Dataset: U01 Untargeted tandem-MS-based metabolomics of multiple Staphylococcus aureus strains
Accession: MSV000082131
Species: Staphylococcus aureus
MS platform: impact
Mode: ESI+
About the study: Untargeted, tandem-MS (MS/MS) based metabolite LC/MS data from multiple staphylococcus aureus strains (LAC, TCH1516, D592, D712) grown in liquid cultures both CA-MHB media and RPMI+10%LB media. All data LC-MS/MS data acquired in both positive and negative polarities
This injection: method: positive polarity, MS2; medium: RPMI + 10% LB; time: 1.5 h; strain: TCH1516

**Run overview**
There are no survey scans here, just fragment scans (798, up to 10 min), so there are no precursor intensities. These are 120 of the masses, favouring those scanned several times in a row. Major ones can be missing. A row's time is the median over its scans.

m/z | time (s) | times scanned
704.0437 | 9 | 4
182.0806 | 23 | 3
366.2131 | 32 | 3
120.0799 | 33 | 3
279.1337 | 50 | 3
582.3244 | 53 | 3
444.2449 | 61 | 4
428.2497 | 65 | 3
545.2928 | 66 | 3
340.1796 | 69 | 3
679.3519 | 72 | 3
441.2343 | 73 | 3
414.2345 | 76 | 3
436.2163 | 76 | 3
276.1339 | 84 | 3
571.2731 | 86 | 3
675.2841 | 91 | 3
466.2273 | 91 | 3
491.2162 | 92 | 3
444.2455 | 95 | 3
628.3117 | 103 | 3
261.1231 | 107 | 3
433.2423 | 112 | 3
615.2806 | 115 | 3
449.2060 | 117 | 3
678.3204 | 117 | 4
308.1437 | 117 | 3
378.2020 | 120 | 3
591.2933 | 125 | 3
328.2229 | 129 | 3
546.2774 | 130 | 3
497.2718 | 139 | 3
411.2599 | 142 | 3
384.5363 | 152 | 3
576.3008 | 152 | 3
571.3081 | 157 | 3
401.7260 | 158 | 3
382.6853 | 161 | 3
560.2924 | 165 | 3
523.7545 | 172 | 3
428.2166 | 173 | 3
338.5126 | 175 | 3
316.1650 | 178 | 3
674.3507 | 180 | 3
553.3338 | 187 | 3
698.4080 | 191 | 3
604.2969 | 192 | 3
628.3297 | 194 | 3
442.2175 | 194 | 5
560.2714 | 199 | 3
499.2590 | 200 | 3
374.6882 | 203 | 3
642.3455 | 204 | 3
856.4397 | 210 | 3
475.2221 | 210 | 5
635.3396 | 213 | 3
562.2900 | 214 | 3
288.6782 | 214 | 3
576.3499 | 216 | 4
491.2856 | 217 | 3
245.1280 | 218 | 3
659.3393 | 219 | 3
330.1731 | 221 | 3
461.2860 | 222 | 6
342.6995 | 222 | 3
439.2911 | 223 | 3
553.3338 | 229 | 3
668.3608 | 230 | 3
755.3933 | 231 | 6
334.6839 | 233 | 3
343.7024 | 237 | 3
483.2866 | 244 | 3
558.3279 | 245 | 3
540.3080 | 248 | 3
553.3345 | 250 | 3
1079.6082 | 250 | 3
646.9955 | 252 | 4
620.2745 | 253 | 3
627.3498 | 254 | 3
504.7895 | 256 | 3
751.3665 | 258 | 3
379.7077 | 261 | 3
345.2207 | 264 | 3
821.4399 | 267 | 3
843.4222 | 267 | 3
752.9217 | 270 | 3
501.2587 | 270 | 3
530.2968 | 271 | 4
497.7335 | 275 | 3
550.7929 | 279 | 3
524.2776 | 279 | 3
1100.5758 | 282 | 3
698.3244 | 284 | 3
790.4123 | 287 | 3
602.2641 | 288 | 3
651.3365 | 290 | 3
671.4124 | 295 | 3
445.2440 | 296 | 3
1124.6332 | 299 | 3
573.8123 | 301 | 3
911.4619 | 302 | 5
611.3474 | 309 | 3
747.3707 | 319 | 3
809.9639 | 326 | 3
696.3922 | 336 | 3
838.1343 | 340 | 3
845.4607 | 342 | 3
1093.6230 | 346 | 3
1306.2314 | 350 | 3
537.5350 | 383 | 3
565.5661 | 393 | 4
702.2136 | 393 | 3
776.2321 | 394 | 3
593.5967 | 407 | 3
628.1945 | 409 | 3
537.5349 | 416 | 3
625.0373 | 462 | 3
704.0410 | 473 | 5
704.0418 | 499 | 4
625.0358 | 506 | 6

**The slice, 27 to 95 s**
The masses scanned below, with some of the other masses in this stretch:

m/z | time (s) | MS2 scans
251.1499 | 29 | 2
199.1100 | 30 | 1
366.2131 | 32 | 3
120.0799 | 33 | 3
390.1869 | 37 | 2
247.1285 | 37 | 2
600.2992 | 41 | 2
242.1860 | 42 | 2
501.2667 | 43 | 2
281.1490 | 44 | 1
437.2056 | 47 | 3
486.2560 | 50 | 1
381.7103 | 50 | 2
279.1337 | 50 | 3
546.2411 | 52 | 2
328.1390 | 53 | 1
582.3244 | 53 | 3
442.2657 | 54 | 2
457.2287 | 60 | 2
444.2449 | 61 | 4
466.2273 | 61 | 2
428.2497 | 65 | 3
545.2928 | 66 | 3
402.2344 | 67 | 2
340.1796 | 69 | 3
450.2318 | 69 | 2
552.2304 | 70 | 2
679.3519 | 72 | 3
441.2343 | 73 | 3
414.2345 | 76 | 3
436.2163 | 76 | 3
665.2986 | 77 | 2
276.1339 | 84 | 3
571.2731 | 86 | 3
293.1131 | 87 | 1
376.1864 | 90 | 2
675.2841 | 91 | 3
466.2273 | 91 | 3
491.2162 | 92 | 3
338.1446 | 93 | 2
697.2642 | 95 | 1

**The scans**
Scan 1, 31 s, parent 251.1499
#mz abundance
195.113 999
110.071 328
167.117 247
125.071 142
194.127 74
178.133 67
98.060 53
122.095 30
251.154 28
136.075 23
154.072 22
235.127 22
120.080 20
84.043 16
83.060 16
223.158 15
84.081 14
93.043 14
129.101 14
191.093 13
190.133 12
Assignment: Ion C12H19N4O2+, likely [M+H]+ of C12H18N4O2; structure open. Likely class: Carboxylic acids and derivatives.
Possible structures for C12H18N4O2 [M+H]+ (probability): 0.37 Cyclo(histidyl-leucyl), CC(C)CC1NC(=O)C(Cc2cnc[nH]2)NC1=O; 0.63 none of these
Peak assignments: 98.060 C5H8NO+; 110.071 C5H8N3+; 125.071 C6H9N2O+; 167.117 C9H15N2O+; 178.133 C10H16N3+; 194.127 C10H16N3O+; 195.113 C10H15N2O2+

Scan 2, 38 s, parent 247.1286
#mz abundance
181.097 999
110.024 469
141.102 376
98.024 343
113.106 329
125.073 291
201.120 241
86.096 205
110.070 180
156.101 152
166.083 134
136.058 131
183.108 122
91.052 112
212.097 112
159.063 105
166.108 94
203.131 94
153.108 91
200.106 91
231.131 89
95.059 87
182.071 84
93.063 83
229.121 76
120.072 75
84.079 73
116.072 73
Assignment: Tentative composition C10H19N2O5+. Likely class: Carboxylic acids and derivatives.
Possible structures for C10H18N2O5 [M+H]+ (probability): 0.07 Asp-Ile, CCC(C)C(NC(=O)C(N)CC(=O)O)C(=O)O; 0.05 aspartylleucine, CC(C)CC(NC(=O)C(N)CC(=O)O)C(=O)O; 0.04 Leu-Asp, CC(C)CC(N)C(=O)NC(CC(=O)O)C(=O)O; 0.84 none of these
Peak assignments: 86.096 C5H12N+; 95.059 C5H7N2+; 98.024 C4H4NO2+; 110.024 C5H4NO2+; 113.106 C6H13N2+; 141.102 C7H13N2O+; 156.101 C8H14NO2+; 159.063 C7H11O4+; 181.097 C9H13N2O2+

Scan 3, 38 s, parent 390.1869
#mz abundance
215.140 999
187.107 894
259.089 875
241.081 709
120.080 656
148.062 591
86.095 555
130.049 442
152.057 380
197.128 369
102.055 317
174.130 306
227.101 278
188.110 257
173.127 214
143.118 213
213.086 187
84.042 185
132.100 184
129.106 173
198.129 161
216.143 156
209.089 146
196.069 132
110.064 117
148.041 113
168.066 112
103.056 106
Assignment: Ion C16H28N3O8+, likely [M+H]+ of C16H27N3O8; structure open. A better scan would help confirm this.
Peak assignments: 86.095 C5H12N+; 102.055 C4H8NO2+; 120.080 C8H10N+; 130.049 C5H8NO3+; 143.118 C7H15N2O+; 173.127 C8H17N2O2+; 187.107 C8H15N2O3+; 197.128 C10H17N2O2+; 213.086 C9H13N2O4+; 215.140 C10H19N2O3+; 227.101 C10H15N2O4+; 241.081 C10H13N2O5+; 259.089 C10H15N2O6+

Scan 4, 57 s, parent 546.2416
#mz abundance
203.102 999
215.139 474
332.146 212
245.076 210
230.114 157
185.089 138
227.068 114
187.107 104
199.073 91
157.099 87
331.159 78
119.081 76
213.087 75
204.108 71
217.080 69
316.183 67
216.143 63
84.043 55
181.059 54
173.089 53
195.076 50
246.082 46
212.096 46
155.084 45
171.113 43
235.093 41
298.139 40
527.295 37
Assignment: Ion C22H36N5O11+, likely [M+H]+ of C22H35N5O11; structure open.
Possible structures for C22H35N5O11 [M+H]+ (probability): 0.13 CC(C)C(NC(=O)C(CCC(=O)O)NC(=O)C(N)CC(=O)O)C(=O)N1CCCC1C(=O)NC(CO)C(=O)O (in silico); 0.04 CC(C)C(NC(=O)C(CC(=O)O)NC(=O)C(N)CCC(=O)O)C(=O)N1CCCC1C(=O)NC(CO)C(=O)O (in silico); 0.83 none of these
Peak assignments: 119.081 C4H11N2O2+; 155.084 C12H11+; 157.099 C12H13+; 171.113 C8H15N2O2+; 181.059 C8H9N2O3+; 187.107 C8H15N2O3+; 195.076 C9H11N2O3+; 203.102 C8H15N2O4+; 213.087 C9H13N2O4+; 215.139 C10H19N2O3+; 217.080 C8H13N2O5+; 227.068 C14H11O3+; 245.076 C9H13N2O6+; 298.139 C13H20N3O5+

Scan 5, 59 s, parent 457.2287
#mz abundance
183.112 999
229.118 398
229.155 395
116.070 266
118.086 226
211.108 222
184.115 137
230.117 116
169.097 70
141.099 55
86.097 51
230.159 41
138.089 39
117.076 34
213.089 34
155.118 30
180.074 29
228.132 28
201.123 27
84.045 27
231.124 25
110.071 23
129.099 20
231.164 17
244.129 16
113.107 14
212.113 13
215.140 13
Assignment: Tentative composition C20H33N4O8+. Likely class: Carboxylic acids and derivatives. Another ion of the same compound would help confirm this.
Peak assignments: 86.097 C5H12N+; 116.070 C5H10NO2+; 118.086 C5H12NO2+; 169.097 C8H13N2O2+; 183.112 C9H15N2O2+; 211.108 C10H15N2O3+; 229.118 C10H17N2O4+; 230.117 C14H16NO2+

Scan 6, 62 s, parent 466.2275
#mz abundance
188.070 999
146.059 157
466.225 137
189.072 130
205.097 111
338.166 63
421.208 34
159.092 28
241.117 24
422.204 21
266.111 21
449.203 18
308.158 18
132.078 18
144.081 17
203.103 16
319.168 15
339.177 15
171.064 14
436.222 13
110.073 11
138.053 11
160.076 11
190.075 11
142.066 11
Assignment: Ion C19H33N5NaO7+, likely [M+Na]+ of C19H33N5O7; structure open. A better scan would help confirm this.
Peak assignments: 146.059 C9H8NO+; 188.070 C11H10NO2+; 466.225 precursor

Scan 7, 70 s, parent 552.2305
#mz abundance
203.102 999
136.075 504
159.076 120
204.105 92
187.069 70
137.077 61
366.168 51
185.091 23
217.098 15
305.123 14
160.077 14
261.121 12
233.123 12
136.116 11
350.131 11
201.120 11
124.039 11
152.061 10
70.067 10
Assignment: [M+H]+ of C24H33N5O10; a weak lead is CC(NC(=O)C(N)CC(=O)O)C(=O)NC(Cc1ccc(O)cc1)C(=O)N1CCCC1C(=O)NC(CO)C(=O)O or something close to it. Likely class: Polypeptides.
Possible structures for C24H33N5O10 [M+H]+ (probability): 0.24 CC(NC(=O)C(N)CC(=O)O)C(=O)NC(Cc1ccc(O)cc1)C(=O)N1CCCC1C(=O)NC(CO)C(=O)O; 0.03 NCC(=O)NC(CCC(=O)O)C(=O)NC(Cc1ccc(O)cc1)C(=O)N1CCCC1C(=O)NC(CO)C(=O)O (in silico); 0.73 none of these
Peak assignments: 136.075 C8H10NO+; 159.076 C6H11N2O3+; 203.102 C8H15N2O4+; 366.168 C22H24NO4+

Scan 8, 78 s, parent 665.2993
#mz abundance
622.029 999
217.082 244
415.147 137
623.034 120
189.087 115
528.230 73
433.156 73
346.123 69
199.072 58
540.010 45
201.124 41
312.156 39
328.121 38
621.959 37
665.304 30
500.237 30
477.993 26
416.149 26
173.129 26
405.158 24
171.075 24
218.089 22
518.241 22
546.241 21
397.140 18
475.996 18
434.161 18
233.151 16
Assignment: Ion C26H45N6O14+, likely [M+H]+ of C26H44N6O14; structure open. Some main peaks are unassigned, so the spectrum may be mixed.

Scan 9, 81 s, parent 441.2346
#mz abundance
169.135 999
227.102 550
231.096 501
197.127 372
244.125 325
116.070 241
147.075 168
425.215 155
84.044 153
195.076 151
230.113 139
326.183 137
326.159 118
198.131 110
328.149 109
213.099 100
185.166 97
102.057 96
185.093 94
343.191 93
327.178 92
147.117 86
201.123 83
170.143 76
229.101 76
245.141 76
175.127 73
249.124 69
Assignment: Ion C20H33N4O7+, likely [M+H]+ of C20H32N4O7; structure open. A better scan would help confirm this.
Possible structures for C20H32N4O7 [M+H]+ (probability): 0.13 CC(C)C(NC(=O)C1CCCN1)C(=O)NC(CCC(=O)O)C(=O)N1CCCC1C(=O)O (in silico); 0.87 none of these
Peak assignments: 84.044 C4H6NO+; 116.070 C5H10NO2+; 147.075 C5H11N2O3+; 147.117 C11H15+; 195.076 C9H11N2O3+; 197.127 C10H17N2O2+; 201.123 C9H17N2O3+; 227.102 C10H15N2O4+; 230.113 C9H16N3O4+; 231.096 C9H15N2O5+; 326.159 C16H24NO6+; 326.183 C19H24N3O2+; 328.149 C14H22N3O6+

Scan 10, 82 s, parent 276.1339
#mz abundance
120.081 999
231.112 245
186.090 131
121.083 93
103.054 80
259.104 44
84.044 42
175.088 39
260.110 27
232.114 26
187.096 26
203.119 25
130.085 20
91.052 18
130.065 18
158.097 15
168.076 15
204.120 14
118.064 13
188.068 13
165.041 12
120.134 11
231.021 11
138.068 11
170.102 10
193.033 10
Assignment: [M+H]+ of C14H17N3O3; a weak lead is Cyclo(S-Phe-S-Gln), NC(=O)CCC1NC(=O)C(Cc2ccccc2)NC1=O or something close to it. Likely class: Carboxylic acids and derivatives.
Peak assignments: 84.044 C4H6NO+; 103.054 C8H7+; 120.081 C8H10N+; 186.090 C12H12NO+; 231.112 C13H15N2O2+

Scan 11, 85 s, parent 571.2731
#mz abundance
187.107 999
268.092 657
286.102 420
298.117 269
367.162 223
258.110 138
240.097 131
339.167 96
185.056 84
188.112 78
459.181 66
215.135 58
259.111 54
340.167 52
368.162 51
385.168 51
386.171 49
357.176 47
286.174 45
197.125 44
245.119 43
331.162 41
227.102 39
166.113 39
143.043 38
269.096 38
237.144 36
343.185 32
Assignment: Ion C24H39N6O10+, likely [M+H]+ of C24H38N6O10; structure open.
Peak assignments: 187.107 C8H15N2O3+; 197.125 C5H17N4O4+; 240.097 C10H14N3O4+; 258.110 C15H16NO3+; 268.092 C11H14N3O5+; 286.102 C11H16N3O6+; 286.174 C13H24N3O4+; 298.117 C16H16N3O3+; 339.167 C15H23N4O5+; 340.167 C12H26N3O8+; 368.162 C13H26N3O9+; 459.181 C17H27N6O9+

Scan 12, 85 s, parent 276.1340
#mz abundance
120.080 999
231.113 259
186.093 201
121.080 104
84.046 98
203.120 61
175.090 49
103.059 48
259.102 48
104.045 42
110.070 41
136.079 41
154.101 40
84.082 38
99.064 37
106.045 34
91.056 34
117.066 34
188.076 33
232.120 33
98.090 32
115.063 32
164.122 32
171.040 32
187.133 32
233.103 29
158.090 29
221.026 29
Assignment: Tentative composition C14H18N3O3+. The call may need more than this one scan.
Possible structures for C14H17N3O3 [M+H]+ (probability): 0.31 Alanyl-tryptophan, CC(N)C(=O)NC(Cc1c[nH]c2ccccc12)C(=O)O; 0.69 none of these
Peak assignments: 110.070 C5H8N3+; 120.080 C8H10N+; 231.113 C13H15N2O2+

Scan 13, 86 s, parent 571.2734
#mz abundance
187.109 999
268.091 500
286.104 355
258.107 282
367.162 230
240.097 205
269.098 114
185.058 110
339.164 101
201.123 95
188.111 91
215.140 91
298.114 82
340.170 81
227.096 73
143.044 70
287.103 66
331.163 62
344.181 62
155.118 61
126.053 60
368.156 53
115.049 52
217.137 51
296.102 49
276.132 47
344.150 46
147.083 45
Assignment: Ion C24H39N6O10+, likely [M+H]+ of C24H38N6O10; structure open.
Peak assignments: 115.049 C4H7N2O2+; 143.044 C5H7N2O3+; 155.118 C8H15N2O+; 185.058 C12H9O2+; 201.123 C9H17N2O3+; 215.140 C10H19N2O3+; 227.096 C5H15N4O6+; 240.097 C10H14N3O4+; 258.107 C10H16N3O5+; 268.091 C11H14N3O5+; 276.132 C14H18N3O3+; 296.102 C16H14N3O3+; 331.163 C18H23N2O4+; 340.170 C12H26N3O8+

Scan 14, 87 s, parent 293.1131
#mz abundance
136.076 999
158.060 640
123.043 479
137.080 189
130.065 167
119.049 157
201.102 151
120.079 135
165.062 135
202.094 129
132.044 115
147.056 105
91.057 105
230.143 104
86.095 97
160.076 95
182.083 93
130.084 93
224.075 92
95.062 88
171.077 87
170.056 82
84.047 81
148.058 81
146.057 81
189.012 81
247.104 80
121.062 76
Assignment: Tentative composition C14H17N2O5+. Likely class: Carboxylic acids and derivatives.
Peak assignments: 86.095 C5H12N+; 119.049 C8H7O+; 120.079 C8H10N+; 123.043 C7H7O2+; 130.065 C9H8N+; 132.044 C8H6NO+; 136.076 C8H10NO+; 147.056 C8H7N2O+; 148.058 C5H10NO4+; 158.060 C10H8NO+; 160.076 C10H10NO+; 201.102 C12H13N2O+

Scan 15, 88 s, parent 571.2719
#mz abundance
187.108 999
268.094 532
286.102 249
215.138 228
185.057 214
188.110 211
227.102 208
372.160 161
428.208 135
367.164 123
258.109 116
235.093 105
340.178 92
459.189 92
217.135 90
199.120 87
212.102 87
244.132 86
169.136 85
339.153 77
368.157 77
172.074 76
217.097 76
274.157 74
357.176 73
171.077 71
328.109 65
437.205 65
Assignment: Ion C24H39N6O10+, likely [M+H]+ of C24H38N6O10; structure open. A better scan would help confirm this.
Peak assignments: 171.077 C7H11N2O3+; 172.074 C11H10NO+; 185.057 C8H5N6+; 187.108 C8H15N2O3+; 212.102 C9H14N3O3+; 215.138 C10H19N2O3+; 217.097 C12H13N2O2+; 244.132 C15H18NO2+; 268.094 C16H14NO3+; 274.157 C20H20N+; 286.102 C11H16N3O6+; 339.153 C16H23N2O6+; 340.178 C11H26N5O7+; 367.164 C21H23N2O4+; 368.157 C15H22N5O6+; 372.160 C12H26N3O10+; 459.189 C22H27N4O7+

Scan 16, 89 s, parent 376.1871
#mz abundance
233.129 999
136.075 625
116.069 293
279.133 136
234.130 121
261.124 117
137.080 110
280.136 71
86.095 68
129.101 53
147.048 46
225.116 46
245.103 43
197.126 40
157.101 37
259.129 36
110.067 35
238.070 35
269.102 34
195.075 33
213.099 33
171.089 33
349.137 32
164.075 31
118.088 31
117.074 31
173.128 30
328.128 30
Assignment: [M+H]+ of C19H25N3O5; a weak lead is Pro-Tyr-Pro, O=C(NC(Cc1ccc(O)cc1)C(=O)N1CCCC1C(=O)O)C1CCCN1 or something close to it.
Peak assignments: 86.095 C5H12N+; 116.069 C5H10NO2+; 129.101 C6H13N2O+; 136.075 C8H10NO+; 233.129 C13H17N2O2+; 279.133 C14H19N2O4+

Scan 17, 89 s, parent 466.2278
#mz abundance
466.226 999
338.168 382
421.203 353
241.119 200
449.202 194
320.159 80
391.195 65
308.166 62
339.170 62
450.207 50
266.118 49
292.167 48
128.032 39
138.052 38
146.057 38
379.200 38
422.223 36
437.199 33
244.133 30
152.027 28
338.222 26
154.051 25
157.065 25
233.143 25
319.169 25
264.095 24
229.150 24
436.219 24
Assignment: Ion C19H33N5NaO7+, likely [M+Na]+ of C19H33N5O7; structure open. A better scan would help confirm this.
Peak assignments: 128.032 C3H7NNaO3+; 138.052 C5H9NNaO2+; 146.057 C7H9NNaO+; 157.065 C11H9O+; 244.133 C15H18NO2+; 266.118 C17H16NO2+; 319.169 C13H28NaO7+; 320.159 C16H22N3O4+; 421.203 C18H30N4NaO6+; 437.199 C18H30N4NaO7+; 449.202 C19H30N4NaO7+; 466.226 precursor

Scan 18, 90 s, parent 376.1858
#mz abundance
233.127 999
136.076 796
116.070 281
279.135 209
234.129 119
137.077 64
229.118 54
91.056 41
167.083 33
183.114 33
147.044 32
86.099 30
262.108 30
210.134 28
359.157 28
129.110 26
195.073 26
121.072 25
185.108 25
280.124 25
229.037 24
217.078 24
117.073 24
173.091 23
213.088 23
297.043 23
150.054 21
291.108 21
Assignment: [M+H]+ of C19H25N3O5; a weak lead is Pro-Tyr-Pro, O=C(NC(Cc1ccc(O)cc1)C(=O)N1CCCC1C(=O)O)C1CCCN1 or something close to it.
Peak assignments: 116.070 C5H10NO2+; 136.076 C8H10NO+; 229.118 C10H17N2O4+; 233.127 C13H17N2O2+

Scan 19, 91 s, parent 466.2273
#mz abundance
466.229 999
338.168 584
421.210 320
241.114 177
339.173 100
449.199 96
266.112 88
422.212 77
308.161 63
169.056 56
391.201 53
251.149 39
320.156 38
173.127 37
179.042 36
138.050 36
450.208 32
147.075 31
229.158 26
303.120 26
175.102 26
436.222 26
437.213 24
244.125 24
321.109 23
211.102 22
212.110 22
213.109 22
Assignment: Ion C19H33N5NaO7+, likely [M+Na]+ of C19H33N5O7; structure open. A better scan would help confirm this.
Peak assignments: 147.075 C5H11N2O3+; 173.127 C8H17N2O2+; 179.042 C6H8N2NaO3+; 229.158 C16H21O+; 449.199 C19H30N4NaO7+; 466.229 precursor

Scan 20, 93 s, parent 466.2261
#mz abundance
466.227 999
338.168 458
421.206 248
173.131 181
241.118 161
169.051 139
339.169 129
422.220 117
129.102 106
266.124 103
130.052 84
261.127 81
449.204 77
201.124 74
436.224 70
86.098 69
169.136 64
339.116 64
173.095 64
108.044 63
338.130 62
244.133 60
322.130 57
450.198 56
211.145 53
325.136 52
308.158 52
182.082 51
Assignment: Ion C19H33N5NaO7+, likely [M+Na]+ of C19H33N5O7; structure open. A better scan would help confirm this.
Peak assignments: 108.044 C6H6NO+; 129.102 C6H13N2O+; 173.095 C12H13O+; 182.082 C9H12NO3+; 244.133 C15H18NO2+; 322.130 C8H21N5NaO7+; 338.130 C13H21N3NaO6+; 421.206 C18H30N4NaO6+; 466.227 precursor

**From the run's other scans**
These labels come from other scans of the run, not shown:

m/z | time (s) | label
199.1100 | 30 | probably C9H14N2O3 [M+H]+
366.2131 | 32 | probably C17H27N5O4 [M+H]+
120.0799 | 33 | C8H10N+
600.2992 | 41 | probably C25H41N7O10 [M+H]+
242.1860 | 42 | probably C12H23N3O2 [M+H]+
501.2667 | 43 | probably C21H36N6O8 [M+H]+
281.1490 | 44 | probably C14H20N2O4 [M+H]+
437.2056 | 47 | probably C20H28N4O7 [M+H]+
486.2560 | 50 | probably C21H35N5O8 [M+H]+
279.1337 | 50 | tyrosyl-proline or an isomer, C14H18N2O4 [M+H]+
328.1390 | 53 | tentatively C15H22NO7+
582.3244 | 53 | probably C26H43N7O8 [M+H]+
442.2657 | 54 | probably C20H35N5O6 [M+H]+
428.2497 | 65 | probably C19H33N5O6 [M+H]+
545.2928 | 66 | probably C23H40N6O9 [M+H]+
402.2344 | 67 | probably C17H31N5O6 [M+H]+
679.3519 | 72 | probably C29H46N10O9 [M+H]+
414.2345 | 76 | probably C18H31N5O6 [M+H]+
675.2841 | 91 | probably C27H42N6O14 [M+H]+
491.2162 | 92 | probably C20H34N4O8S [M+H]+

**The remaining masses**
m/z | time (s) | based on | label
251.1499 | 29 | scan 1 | probably C12H18N4O2 [M+H]+
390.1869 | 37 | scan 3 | probably C16H27N3O8 [M+H]+
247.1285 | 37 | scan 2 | tentatively C10H19N2O5+
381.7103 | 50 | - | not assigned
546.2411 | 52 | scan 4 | probably C22H35N5O11 [M+H]+
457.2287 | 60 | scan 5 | tentatively C20H33N4O8+
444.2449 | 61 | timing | probably [M+H]+ of the molecule that gives 466.2273 (C19H33N5O7)
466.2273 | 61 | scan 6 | probably C19H33N5O7 [M+Na]+
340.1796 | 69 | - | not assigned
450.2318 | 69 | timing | probably [M+Na]+ of the molecule that gives 428.2497 (C19H33N5O6)
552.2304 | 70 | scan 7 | tentatively CC(NC(=O)C(N)CC(=O)O)C(=O)NC(Cc1ccc(O)cc1)C(=O)N1CCCC1C(=O)NC(CO)C(=O)O or an isomer, C24H33N5O10 [M+H]+
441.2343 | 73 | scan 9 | probably C20H32N4O7 [M+H]+
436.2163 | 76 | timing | probably [M+Na]+ of the molecule that gives 414.2345 (C18H31N5O6)
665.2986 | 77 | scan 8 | probably C26H44N6O14 [M+H]+ (the spectrum may be mixed)
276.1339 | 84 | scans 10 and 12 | tentatively Cyclo(S-Phe-S-Gln) or an isomer, C14H17N3O3 [M+H]+
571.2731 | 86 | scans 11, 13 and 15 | probably C24H38N6O10 [M+H]+
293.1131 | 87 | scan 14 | tentatively C14H17N2O5+
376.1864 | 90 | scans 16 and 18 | tentatively Pro-Tyr-Pro or an isomer, C19H25N3O5 [M+H]+
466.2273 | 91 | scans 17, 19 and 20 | probably C19H33N5O7 [M+Na]+
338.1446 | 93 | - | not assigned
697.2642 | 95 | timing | probably [M+Na]+ of the molecule that gives 675.2841 (C27H42N6O14)

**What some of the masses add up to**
- At 61 s, 2 masses probably come from one molecule, C19H33N5O7: 466.2273 [M+Na]+ and 444.2449 [M+H]+.
- At 65 s, 2 masses probably come from one molecule, C19H33N5O6: 428.2497 [M+H]+ and 450.2318 [M+Na]+.
- At 76 s, 2 masses probably come from one molecule, C18H31N5O6: 414.2345 [M+H]+ and 436.2163 [M+Na]+.
- At 91 s, 2 masses probably come from one molecule, C27H42N6O14: 675.2841 [M+H]+ and 697.2642 [M+Na]+.